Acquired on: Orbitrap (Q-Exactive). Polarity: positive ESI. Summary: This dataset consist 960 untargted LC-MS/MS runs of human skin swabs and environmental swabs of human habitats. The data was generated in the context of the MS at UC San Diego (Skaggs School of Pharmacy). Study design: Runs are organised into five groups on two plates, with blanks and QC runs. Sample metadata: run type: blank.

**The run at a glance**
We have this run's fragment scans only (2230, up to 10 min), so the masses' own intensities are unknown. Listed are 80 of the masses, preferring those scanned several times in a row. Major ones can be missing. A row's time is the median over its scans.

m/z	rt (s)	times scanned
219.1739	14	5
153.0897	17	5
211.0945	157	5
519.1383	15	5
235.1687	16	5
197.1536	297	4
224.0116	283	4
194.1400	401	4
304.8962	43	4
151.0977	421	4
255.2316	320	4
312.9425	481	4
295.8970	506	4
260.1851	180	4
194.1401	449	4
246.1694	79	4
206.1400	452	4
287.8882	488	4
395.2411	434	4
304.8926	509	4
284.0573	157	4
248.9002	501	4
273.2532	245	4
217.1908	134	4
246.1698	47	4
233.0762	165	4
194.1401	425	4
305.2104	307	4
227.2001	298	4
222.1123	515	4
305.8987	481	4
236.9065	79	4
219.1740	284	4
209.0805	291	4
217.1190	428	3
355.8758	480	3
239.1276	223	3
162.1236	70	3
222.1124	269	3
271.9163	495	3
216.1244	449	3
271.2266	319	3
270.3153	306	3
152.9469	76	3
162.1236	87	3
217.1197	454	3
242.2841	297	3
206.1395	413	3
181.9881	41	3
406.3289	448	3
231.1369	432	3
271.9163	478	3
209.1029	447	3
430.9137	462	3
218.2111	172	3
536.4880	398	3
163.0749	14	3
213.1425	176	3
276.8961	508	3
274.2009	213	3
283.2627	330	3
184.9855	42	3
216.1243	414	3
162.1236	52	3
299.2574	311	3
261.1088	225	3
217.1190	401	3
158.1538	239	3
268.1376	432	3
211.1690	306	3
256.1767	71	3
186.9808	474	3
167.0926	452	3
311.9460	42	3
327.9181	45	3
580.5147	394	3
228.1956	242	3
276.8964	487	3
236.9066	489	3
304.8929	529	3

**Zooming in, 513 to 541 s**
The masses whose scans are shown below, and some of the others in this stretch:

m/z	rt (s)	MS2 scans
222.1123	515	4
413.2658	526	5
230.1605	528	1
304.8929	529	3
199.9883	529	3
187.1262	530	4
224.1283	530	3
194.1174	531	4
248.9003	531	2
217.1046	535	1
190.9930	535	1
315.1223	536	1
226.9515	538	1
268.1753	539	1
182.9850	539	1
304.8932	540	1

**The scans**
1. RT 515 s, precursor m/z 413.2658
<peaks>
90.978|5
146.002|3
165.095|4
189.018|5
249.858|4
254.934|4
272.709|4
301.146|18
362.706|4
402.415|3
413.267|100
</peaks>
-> Tentative composition C24H38NaO4+.

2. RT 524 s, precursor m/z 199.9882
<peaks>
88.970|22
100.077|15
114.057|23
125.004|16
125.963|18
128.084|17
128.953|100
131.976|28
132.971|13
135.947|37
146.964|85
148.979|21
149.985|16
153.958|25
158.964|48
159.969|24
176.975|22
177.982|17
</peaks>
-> Likely inorganic or metal-containing ion.

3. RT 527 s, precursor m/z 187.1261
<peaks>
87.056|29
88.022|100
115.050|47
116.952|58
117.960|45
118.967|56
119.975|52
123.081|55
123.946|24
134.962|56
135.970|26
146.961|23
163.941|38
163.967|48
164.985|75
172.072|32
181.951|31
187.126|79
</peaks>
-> Tentative composition C9H19N2S+. The call may need more than this one scan. Some main peaks are unassigned, so the spectrum may be mixed.

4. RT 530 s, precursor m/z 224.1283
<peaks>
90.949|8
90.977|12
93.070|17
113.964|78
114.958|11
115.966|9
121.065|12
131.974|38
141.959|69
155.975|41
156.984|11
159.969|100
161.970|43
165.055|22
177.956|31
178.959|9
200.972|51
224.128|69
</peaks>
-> Tentative composition C12H18NO3+. The call may need more than this one scan. Some main peaks are unassigned, so the spectrum may be mixed.

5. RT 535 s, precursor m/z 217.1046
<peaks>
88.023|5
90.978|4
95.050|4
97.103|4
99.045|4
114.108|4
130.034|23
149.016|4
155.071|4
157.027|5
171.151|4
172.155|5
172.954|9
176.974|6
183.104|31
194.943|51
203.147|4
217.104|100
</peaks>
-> Likely inorganic or metal-containing ion. This scan alone may not settle the call.

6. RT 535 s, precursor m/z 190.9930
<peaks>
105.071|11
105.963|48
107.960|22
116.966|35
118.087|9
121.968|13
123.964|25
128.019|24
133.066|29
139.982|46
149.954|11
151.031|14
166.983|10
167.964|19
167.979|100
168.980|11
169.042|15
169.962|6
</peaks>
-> Likely inorganic or metal-containing ion.

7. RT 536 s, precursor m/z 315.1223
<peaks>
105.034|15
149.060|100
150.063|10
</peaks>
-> [M+H]+ of C18H18O5; probably Diethylene glycol dibenzoate, O=C(OCCOCCOC(=O)c1ccccc1)c1ccccc1 or a near isomer.
Ranked candidates for C18H18O5 [M+H]+: 0.42 Diethylene glycol dibenzoate, O=C(OCCOCCOC(=O)c1ccccc1)c1ccccc1; 0.58 other
Assigned peaks: 149.060 = C9H9O2+; 105.034 = C7H5O+

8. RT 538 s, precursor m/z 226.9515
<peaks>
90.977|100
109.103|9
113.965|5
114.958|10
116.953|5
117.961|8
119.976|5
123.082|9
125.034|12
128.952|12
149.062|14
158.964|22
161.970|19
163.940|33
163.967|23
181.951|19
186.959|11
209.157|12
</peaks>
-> Likely salt cluster ion.

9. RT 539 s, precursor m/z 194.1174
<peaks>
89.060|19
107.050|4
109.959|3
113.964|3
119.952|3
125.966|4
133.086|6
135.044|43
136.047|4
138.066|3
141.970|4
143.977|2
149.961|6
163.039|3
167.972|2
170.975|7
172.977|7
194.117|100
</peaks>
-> Tentative composition C11H16NO2+.
Ranked candidates for C11H16NO2 [M]+: 0.27 (3-carboxyphenyl)methyl-trimethylazanium, C[N+](C)(C)Cc1cccc(C(=O)O)c1; 0.05 (4-carboxyphenyl)methyl-trimethylazanium, C[N+](C)(C)Cc1ccc(C(=O)O)cc1; 0.68 other
Assigned peaks: 194.117 = C11H16NO2+ precursor; 135.044 = C8H7O2+; 107.050 = C7H7O+

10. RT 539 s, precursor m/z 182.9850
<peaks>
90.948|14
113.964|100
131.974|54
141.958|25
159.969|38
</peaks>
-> Likely inorganic or metal-containing ion.

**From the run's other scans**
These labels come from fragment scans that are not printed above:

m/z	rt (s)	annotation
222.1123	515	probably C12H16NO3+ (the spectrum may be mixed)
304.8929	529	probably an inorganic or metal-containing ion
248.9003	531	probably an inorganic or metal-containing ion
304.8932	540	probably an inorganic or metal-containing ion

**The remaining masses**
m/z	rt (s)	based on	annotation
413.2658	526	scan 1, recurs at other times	tentatively C24H38NaO4+ (perhaps background, or a peak's tail)
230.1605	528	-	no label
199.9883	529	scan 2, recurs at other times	probably an inorganic or metal-containing ion (perhaps background, or a peak's tail)
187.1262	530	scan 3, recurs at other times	tentatively C9H19N2S+ (the spectrum may be mixed) (perhaps background, or a peak's tail)
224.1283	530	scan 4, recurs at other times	tentatively C12H18NO3+ (the spectrum may be mixed) (perhaps background, or a peak's tail)
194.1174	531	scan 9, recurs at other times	tentatively C11H16NO2+ (perhaps background, or a peak's tail)
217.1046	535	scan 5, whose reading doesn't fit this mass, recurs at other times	no label (perhaps background, or a peak's tail)
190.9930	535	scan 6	probably an inorganic or metal-containing ion
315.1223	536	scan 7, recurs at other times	likely Diethylene glycol dibenzoate or an isomer, C18H18O5 [M+H]+, usually a lab contaminant (perhaps background, or a peak's tail)
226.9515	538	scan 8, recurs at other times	probably a salt cluster ion (perhaps background, or a peak's tail)
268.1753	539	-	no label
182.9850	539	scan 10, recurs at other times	probably an inorganic or metal-containing ion (perhaps background, or a peak's tail)